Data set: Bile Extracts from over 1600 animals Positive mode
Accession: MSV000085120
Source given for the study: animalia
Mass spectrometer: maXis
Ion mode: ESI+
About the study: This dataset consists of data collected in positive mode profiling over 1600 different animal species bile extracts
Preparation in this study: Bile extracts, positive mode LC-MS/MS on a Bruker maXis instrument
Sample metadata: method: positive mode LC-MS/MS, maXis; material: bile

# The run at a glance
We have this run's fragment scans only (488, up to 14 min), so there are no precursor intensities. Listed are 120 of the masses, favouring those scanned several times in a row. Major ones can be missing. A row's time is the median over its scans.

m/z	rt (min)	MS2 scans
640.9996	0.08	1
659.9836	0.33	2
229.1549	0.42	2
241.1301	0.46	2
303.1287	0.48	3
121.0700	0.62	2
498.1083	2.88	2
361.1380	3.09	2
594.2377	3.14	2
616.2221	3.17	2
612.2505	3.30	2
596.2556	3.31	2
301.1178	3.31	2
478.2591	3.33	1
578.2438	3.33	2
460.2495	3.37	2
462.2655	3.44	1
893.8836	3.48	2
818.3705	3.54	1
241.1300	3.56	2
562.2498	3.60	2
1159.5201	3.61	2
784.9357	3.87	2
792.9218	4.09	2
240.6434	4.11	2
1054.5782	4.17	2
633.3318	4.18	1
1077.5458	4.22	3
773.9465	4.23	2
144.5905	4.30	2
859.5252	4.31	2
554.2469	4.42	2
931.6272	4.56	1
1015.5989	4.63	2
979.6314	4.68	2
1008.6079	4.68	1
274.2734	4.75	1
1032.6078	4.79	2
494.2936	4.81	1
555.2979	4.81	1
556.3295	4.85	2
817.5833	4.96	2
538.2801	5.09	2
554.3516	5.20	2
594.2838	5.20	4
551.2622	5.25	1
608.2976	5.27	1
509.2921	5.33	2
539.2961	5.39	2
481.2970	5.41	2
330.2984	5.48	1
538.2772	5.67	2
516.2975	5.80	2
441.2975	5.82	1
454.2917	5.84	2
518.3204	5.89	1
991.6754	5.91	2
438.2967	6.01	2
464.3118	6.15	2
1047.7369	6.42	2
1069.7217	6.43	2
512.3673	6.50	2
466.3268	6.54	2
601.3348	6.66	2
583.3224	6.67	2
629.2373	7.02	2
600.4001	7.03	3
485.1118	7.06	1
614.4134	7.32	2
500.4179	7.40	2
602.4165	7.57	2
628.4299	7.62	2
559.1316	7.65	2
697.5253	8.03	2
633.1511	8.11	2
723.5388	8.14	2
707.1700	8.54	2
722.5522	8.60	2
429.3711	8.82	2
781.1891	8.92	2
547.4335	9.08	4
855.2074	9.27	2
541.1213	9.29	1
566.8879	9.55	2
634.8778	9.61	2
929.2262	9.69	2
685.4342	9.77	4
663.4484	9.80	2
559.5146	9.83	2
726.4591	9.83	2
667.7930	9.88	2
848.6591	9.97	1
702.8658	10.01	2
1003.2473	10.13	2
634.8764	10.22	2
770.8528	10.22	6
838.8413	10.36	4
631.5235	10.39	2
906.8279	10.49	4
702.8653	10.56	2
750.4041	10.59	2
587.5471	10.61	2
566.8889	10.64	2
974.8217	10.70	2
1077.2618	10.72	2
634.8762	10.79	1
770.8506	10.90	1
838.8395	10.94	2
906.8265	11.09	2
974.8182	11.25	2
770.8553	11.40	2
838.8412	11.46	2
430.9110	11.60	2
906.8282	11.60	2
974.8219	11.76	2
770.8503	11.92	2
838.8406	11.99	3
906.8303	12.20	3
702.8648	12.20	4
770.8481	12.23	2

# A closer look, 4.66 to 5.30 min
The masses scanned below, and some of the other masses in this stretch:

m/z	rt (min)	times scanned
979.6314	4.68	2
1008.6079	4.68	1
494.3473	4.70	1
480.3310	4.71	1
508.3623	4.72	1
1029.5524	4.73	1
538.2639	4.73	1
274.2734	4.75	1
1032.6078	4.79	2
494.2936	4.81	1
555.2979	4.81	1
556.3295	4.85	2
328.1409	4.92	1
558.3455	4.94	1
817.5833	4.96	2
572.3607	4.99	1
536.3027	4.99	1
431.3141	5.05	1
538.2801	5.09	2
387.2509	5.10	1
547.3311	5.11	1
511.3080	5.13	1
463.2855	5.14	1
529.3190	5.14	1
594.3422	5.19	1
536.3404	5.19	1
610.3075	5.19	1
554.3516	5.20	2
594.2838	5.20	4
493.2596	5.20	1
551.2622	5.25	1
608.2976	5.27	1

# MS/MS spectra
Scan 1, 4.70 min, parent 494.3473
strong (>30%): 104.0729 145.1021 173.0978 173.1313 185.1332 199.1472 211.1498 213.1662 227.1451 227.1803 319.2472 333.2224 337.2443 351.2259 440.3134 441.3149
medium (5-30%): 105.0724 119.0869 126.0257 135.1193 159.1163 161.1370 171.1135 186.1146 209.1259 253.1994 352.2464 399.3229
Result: Ion formula probably C28H48NO6+. Confidence 0.84.
Ranked candidates for C28H47NO6 [M+H]+: 34% CCOC(=O)CNC(=O)CCC(C)C1CCC2C3C(O)CC4CC(O)CCC4(C)C3CC(O)C12C; 7% CCC(NC(=O)CCC(C)C1CCC2C3C(O)CC4CC(O)CCC4(C)C3CC(O)C12C)C(=O)O (in silico); 59% other
Peaks: 352.2464 = C20H34NO4+; 319.2472 = C17H35O5+; 227.1803 = C17H23+; 227.1451 = C16H19O+; 213.1662 = C16H21+; 211.1498 = C16H19+; 199.1472 = C15H19+; 186.1146 = C9H16NO3+; 185.1332 = C14H17+; 173.0978 = C12H13O+; 159.1163 = C12H15+; 145.1021 = C11H13+; 119.0869 = C9H11+

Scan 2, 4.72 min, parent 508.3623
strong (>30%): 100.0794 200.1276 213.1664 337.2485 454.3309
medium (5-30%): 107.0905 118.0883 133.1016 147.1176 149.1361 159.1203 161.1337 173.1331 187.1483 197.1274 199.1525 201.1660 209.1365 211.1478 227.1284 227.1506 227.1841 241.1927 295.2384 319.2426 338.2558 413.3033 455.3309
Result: The ion is C29H50NO6+. Confidence 0.94. Likely class: Steroids and steroid derivatives. A better scan would help confirm this.
Peaks: 454.3309 = C29H44NO3+ (loss of 3 H2O); 413.3033 = C27H41O3+; 338.2558 = C16H36NO6+; 227.1284 = C12H19O4+; 211.1478 = C16H19+; 201.1660 = C15H21+; 200.1276 = C10H18NO3+; 187.1483 = C14H19+; 173.1331 = C13H17+; 161.1337 = C12H17+; 147.1176 = C11H15+; 133.1016 = C10H13+

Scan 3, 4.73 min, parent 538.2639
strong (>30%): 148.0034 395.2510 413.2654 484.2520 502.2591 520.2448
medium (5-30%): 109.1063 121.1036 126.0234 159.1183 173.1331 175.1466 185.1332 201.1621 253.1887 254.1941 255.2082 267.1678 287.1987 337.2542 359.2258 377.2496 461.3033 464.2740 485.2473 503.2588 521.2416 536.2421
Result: Tentative formulas, best first: C22H45NNaO10S+, score 0.09. Low-mass fragments fit 173.1331 C13H17+, 159.1183 C12H15+.

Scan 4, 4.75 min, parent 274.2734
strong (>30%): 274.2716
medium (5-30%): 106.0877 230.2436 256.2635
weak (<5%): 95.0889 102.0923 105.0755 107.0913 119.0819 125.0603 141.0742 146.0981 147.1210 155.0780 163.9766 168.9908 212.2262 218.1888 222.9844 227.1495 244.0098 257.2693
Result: Mass differences fit H2O to 256.2635. Low-mass fragments fit 106.0877 C4H12NO2+.

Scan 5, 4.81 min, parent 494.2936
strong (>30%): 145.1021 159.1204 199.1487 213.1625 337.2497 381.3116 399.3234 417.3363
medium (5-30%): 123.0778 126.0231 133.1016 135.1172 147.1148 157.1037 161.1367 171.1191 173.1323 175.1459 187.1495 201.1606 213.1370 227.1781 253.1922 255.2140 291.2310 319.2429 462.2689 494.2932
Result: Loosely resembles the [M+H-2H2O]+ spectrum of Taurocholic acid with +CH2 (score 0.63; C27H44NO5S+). Mass differences fit CH4O to 462.2689. Low-mass fragments fit 145.1021 C11H13+, 135.1172 C10H15+, 133.1016 C10H13+.

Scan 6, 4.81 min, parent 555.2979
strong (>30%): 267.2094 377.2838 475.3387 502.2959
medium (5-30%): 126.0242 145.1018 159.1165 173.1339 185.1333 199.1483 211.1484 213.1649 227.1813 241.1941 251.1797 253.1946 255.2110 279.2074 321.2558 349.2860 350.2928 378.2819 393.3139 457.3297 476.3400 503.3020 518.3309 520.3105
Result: Ion formula probably C27H48NaO8S+. Confidence 0.71. Likely class: Steroids and steroid derivatives.
Peaks: 475.3387 = C27H48NaO5+ (loss of SO3); 457.3297 = C27H46NaO4+ (loss of H2O4S); 227.1813 = C17H23+; 213.1649 = C16H21+; 199.1483 = C15H19+; 185.1333 = C14H17+; 173.1339 = C13H17+; 159.1165 = C12H15+; 145.1018 = C11H13+

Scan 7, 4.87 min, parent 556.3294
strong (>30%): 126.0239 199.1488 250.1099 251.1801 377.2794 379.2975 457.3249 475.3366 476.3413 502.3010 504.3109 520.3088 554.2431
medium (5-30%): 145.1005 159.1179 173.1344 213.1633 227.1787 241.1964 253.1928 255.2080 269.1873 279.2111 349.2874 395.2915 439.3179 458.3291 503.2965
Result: [M+H-H2O]+ of C29H51NO8S; a weak lead is CC(CCC(O)C(C)C(=O)NCCS(=O)(=O)O)C1CCC2C3C(O)CC4CC(O)CCC4(C)C3CC(O)C12C or something close to it. Confidence 0.62. Likely class: Steroids and steroid derivatives.
Peaks: 520.3088 = C29H46NO5S+ (loss of 2 H2O); 502.3010 = C29H44NO4S+ (loss of 3 H2O); 379.2975 = C27H39O+; 349.2874 = C26H37+; 279.2111 = C21H27+; 251.1801 = C19H23+; 241.1964 = C18H25+; 227.1787 = C17H23+; 213.1633 = C16H21+; 199.1488 = C15H19+; 173.1344 = C13H17+; 159.1179 = C12H15+; 145.1005 = C11H13+

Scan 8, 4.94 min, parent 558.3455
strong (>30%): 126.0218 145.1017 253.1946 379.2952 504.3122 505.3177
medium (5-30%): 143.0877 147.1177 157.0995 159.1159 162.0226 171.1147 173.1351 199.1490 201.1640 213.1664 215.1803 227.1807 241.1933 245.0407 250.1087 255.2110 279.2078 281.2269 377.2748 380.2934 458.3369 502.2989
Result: [M+H]+ of C29H51NO7S; a weak lead is CC(CCCC(C)C1CCC2C3C(O)CC4CC(O)CCC4(C)C3CC(O)C12C)C(=O)NCCS(=O)(=O)O or something close to it. Confidence 0.50. Likely class: Steroids and steroid derivatives.
Ranked candidates for C29H51NO7S [M+H]+: 40% CC(CCCC(C)C1CCC2C3C(O)CC4CC(O)CCC4(C)C3CC(O)C12C)C(=O)NCCS(=O)(=O)O; 6% CC(CCCC(C)C1CCC2C3C(O)CC4CC(O)CC(O)C4(C)C3CCC12C)C(=O)NCCS(=O)(=O)O; 54% other
Peaks: 377.2748 = C20H41O4S+; 281.2269 = C21H29+; 255.2110 = C19H27+; 253.1946 = C19H25+; 250.1087 = C13H16NO4+; 227.1807 = C17H23+; 215.1803 = C16H23+; 213.1664 = C13H25S+; 201.1640 = C15H21+; 199.1490 = C15H19+; 173.1351 = C10H21S+; 162.0226 = C5H8NO3S+; 159.1159 = C12H15+; 147.1177 = C11H15+; 145.1017 = C11H13+; 126.0218 = C2H8NO3S+

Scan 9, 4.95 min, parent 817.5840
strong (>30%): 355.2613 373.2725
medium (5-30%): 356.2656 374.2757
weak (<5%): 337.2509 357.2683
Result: The ion is C48H81O10+. Confidence 1.00. Likely class: Steroids and steroid derivatives.
Peaks: 373.2725 = C24H37O3+; 355.2613 = C24H35O2+; 337.2509 = C24H33O+

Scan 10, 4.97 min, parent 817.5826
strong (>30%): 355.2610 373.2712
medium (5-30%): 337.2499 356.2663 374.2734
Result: The ion is C48H81O10+. Confidence 1.00.
Peaks: 355.2610 = C24H35O2+

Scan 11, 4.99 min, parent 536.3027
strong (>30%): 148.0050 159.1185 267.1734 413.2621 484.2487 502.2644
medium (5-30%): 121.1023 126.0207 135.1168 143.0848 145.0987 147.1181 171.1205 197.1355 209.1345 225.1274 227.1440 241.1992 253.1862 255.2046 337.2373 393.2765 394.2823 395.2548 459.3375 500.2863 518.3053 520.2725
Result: Ion formula probably C29H46NO6S+. A better scan would help confirm this. Confidence 0.87.
Peaks: 520.2725 = C28H42NO6S+ (loss of CH4); 502.2644 = C28H40NO5S+; 500.2863 = C29H42NO4S+ (loss of 2 H2O); 484.2487 = C28H38NO4S+; 393.2765 = C27H37O2+; 337.2373 = C20H33O4+; 267.1734 = C19H23O+; 241.1992 = C15H29S+; 227.1440 = C16H19O+; 225.1274 = C16H17O+; 209.1345 = C16H17+; 197.1355 = C12H21S+; 171.1205 = C10H19S+; 159.1185 = C12H15+; 147.1181 = C11H15+; 143.0848 = C11H11+; 135.1168 = C10H15+; 121.1023 = C9H13+

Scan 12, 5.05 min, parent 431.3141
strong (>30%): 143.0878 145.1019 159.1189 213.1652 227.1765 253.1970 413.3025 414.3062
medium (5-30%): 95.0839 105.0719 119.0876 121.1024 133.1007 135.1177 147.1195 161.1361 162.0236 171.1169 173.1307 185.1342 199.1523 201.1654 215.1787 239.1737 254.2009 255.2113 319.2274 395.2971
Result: C27H46O6, [M+H-2H2O]+, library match (level 2). SMILES CC(CCCC(CO)C(=O)O)C1CCC2C3C(O)CC4CC(O)CCC4(C)C3CC(O)C12C Ambiguous: Varanic acid (CC(CCC(O)C(C)C(=O)O)C1CCC2C3C(O)CC4CC(O)CCC4(C)C3CC(O)C12C) fits too.
Peaks: 413.3025 = C27H41O3+ (loss of H2O); 395.2971 = C27H39O2+ (loss of 2 H2O); 319.2274 = C20H31O3+; 255.2113 = C19H27+; 215.1787 = C16H23+; 213.1652 = C16H21+; 201.1654 = C15H21+; 185.1342 = C14H17+; 171.1169 = C13H15+; 145.1019 = C11H13+; 135.1177 = C10H15+; 133.1007 = C10H13+; 121.1024 = C9H13+

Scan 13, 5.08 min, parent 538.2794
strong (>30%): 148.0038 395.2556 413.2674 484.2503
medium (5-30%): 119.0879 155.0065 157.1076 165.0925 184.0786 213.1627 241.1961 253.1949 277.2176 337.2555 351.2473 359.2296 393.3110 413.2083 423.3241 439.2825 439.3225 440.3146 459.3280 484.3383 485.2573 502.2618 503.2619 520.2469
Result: Taurocholic acid, CC(CCC(=O)NCCS(=O)(=O)O)C1CCC2C3C(O)CC4CC(O)CCC4(C)C3CC(O)C12C or a close isomer (C26H45NO7S, [M+Na]+). Confidence 0.93.
Ranked candidates for C26H45NO7S [M+Na]+: 48% Taurocholic acid, CC(CCC(=O)NCCS(=O)(=O)O)C1CCC2C3C(O)CC4CC(O)CCC4(C)C3CC(O)C12C; 5% CC(CCC(=O)NCCS(=O)(=O)O)C1CCC2C3C(O)CC4CC(O)CCC4(C)C3(O)CCC12C; 4% CC(CCC(=O)NCCS(=O)(=O)O)C1CCC2(O)C3C(O)CC4CC(O)CCC4(C)C3CCC12C; 3% CC(CCC(=O)NCCS(=O)(=O)O)C1C(O)CC2C3C(O)CC4CC(O)CCC4(C)C3CCC21C; 40% other
Peaks: 440.3146 = C26H43NNaO3+ (loss of H2O4S); 277.2176 = C18H29O2+; 241.1961 = C18H25+; 165.0925 = C10H13O2+; 119.0879 = C6H15S+

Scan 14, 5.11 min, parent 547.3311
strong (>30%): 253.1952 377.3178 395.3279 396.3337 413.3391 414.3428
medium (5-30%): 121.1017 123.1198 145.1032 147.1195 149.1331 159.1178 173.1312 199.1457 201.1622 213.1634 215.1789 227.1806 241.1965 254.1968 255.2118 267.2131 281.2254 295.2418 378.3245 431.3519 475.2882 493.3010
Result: Likely formula C28H50O8S ([M+H]+, ion C28H51O8S+). Much of the strong signal is not assigned to this ion.

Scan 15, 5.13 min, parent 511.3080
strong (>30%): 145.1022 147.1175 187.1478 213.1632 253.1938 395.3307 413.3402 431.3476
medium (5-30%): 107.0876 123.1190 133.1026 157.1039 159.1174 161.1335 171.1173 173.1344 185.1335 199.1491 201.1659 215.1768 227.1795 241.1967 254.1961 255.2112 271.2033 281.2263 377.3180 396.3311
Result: Elutes with scan 14, and together they fit one molecule, C28H50O8S, as [M+H]+ there and [M+H-2H2O]+ here. So this ion is probably C28H47O6S+.
Peaks: 413.3402 = C28H45O2+ (loss of H2O4S); 281.2263 = C21H29+; 255.2112 = C19H27+; 253.1938 = C19H25+; 241.1967 = C18H25+; 227.1795 = C17H23+; 213.1632 = C16H21+; 199.1491 = C15H19+; 187.1478 = C14H19+; 185.1335 = C14H17+; 173.1344 = C13H17+; 171.1173 = C13H15+; 161.1335 = C12H17+; 159.1174 = C12H15+; 157.1039 = C9H17S+; 147.1175 = C11H15+; 145.1022 = C11H13+; 133.1026 = C10H13+

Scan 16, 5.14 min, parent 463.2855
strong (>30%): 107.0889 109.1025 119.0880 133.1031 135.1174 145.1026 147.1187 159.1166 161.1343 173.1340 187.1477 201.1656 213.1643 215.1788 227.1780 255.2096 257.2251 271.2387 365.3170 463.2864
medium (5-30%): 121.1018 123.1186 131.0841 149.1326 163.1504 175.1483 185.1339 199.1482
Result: Ion formula probably C27H43O4S+. This ion alone may not settle the call. Confidence 0.81.
Peaks: 463.2864 = C27H43O4S+ (precursor); 257.2251 = C19H29+; 255.2096 = C19H27+; 227.1780 = C17H23+; 215.1788 = C16H23+; 213.1643 = C16H21+; 201.1656 = C15H21+; 199.1482 = C15H19+; 187.1477 = C14H19+; 185.1339 = C14H17+; 175.1483 = C13H19+; 173.1340 = C13H17+; 161.1343 = C12H17+; 159.1166 = C12H15+; 149.1326 = C11H17+; 147.1187 = C11H15+; 145.1026 = C11H13+; 135.1174 = C10H15+; 123.1186 = C9H15+; 121.1018 = C9H13+; 119.0880 = C6H15S+; 109.1025 = C8H13+

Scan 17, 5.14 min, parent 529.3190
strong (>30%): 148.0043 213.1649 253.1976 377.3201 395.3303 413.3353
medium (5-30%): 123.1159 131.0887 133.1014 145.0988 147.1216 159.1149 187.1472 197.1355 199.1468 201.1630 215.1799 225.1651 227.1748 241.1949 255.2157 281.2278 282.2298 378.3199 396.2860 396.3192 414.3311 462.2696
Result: Appears at about the same time as scan 14, and the two masses fit one molecule, C28H50O8S, as [M+H]+ there and [M+H-H2O]+ here. That would make the ion C28H49O7S+.

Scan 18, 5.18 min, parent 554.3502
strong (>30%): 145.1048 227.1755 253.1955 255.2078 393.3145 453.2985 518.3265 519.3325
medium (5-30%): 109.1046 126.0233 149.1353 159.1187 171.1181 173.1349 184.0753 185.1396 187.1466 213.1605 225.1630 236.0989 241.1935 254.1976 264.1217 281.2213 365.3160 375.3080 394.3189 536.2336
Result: Ion formula probably C30H52NO6S+. Confidence 0.67. Likely class: Steroids and steroid derivatives.
Peaks: 453.2985 = C29H41O4+; 393.3145 = C28H41O+; 264.1217 = C14H18NO4+; 253.1955 = C19H25+; 225.1630 = C17H21+; 184.0753 = C12H10NO+; 173.1349 = C10H21S+; 171.1181 = C13H15+; 159.1187 = C12H15+; 145.1048 = C8H17S+; 126.0233 = C2H8NO3S+

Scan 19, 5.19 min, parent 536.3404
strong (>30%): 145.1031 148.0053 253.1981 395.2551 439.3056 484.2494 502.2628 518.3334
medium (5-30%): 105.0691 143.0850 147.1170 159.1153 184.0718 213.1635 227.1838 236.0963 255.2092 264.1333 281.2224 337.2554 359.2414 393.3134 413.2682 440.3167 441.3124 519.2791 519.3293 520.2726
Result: Ion formula probably C30H50NO5S+. Confidence 0.89. Likely class: Steroids and steroid derivatives. A better scan would help confirm this.
Peaks: 518.3334 = C30H48NO4S+ (loss of H2O); 439.3056 = C29H43OS+; 413.2682 = C26H37O4+; 393.3134 = C28H41O+; 359.2414 = C23H35OS+; 255.2092 = C19H27+; 236.0963 = C9H18NO4S+; 227.1838 = C14H27S+; 213.1635 = C16H21+; 148.0053 = C4H6NO3S+; 147.1170 = C11H15+; 143.0850 = C11H11+; 105.0691 = C8H9+

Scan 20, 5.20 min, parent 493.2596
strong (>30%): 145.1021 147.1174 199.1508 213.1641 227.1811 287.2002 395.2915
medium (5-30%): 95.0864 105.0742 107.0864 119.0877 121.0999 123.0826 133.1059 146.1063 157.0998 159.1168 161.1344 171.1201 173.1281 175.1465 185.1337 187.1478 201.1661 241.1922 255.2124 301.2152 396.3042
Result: Low-mass fragments fit 147.1174 C11H15+, 145.1021 C11H13+, 107.0864 C8H11+, 95.0864 C7H11+.

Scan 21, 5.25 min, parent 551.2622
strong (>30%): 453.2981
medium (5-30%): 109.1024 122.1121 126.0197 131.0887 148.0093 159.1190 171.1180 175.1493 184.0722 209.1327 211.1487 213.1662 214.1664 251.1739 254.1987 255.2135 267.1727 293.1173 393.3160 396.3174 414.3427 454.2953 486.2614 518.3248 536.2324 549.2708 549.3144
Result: Low-mass fragments fit 171.1180 C13H15+, 126.0197 C5H4NO3+, 109.1024 C8H13+.

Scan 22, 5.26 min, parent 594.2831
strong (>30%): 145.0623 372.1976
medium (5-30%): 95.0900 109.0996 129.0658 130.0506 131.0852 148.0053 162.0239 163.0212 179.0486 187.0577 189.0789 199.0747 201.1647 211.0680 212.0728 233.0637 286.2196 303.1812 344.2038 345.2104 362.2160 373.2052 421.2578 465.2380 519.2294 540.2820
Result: Low-mass fragments fit 130.0506 C5H8NO3+.

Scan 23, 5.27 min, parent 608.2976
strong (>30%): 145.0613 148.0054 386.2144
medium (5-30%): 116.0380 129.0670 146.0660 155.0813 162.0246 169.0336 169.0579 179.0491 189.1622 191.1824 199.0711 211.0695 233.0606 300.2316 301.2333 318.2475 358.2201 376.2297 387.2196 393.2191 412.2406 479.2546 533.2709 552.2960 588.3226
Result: Tentative formulas, best first: C30H46N3O8S+, score 0.10. Mass differences fit C2H5NO2 to 533.2709, C5H7NO3 to 479.2546.

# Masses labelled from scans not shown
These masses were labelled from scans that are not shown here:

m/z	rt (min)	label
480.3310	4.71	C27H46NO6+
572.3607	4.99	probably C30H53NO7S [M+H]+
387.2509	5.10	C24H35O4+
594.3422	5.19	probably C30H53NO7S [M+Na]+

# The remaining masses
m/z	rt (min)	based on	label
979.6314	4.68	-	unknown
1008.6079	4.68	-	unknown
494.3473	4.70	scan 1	tentatively C28H48NO6+
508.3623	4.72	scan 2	probably C29H50NO6+
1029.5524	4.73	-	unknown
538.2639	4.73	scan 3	unknown
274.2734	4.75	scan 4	unknown
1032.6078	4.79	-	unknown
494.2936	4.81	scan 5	unknown
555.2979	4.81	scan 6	tentatively C27H48NaO8S+
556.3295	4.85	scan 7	tentatively CC(CCC(O)C(C)C(=O)NCCS(=O)(=O)O)C1CCC2C3C(O)CC4CC(O)CCC4(C)C3CC(O)C12C or an isomer, C29H51NO8S [M+H-H2O]+
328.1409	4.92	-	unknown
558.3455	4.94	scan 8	tentatively CC(CCCC(C)C1CCC2C3C(O)CC4CC(O)CCC4(C)C3CC(O)C12C)C(=O)NCCS(=O)(=O)O or an isomer, C29H51NO7S [M+H]+
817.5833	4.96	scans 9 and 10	C48H81O10+
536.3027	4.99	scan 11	tentatively C29H46NO6S+
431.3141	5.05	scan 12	putatively CC(CCCC(CO)C(=O)O)C1CCC2C3C(O)CC4CC(O)CCC4(C)C3CC(O)C12C or an isomer, C27H46O6 [M+H-2H2O]+
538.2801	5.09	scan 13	Taurocholic acid or an isomer, C26H45NO7S [M+Na]+
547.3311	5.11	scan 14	probably C28H50O8S [M+H]+ (the spectrum may be mixed)
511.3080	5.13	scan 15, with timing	probably [M+H-2H2O]+ of the molecule that gives 547.3311 (C28H50O8S)
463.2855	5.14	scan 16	tentatively C27H43O4S+
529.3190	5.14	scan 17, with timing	probably [M+H-H2O]+ of the molecule that gives 547.3311 (C28H50O8S)
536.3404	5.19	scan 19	tentatively C30H50NO5S+
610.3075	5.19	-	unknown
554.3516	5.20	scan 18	tentatively C30H52NO6S+
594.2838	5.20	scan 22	unknown
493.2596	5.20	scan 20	unknown
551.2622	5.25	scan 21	unknown
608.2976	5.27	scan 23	unknown

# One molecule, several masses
- At 5.11 min, 3 masses probably come from one molecule, C28H50O8S: 547.3311 [M+H]+, 529.3190 [M+H-H2O]+ and 511.3080 [M+H-2H2O]+.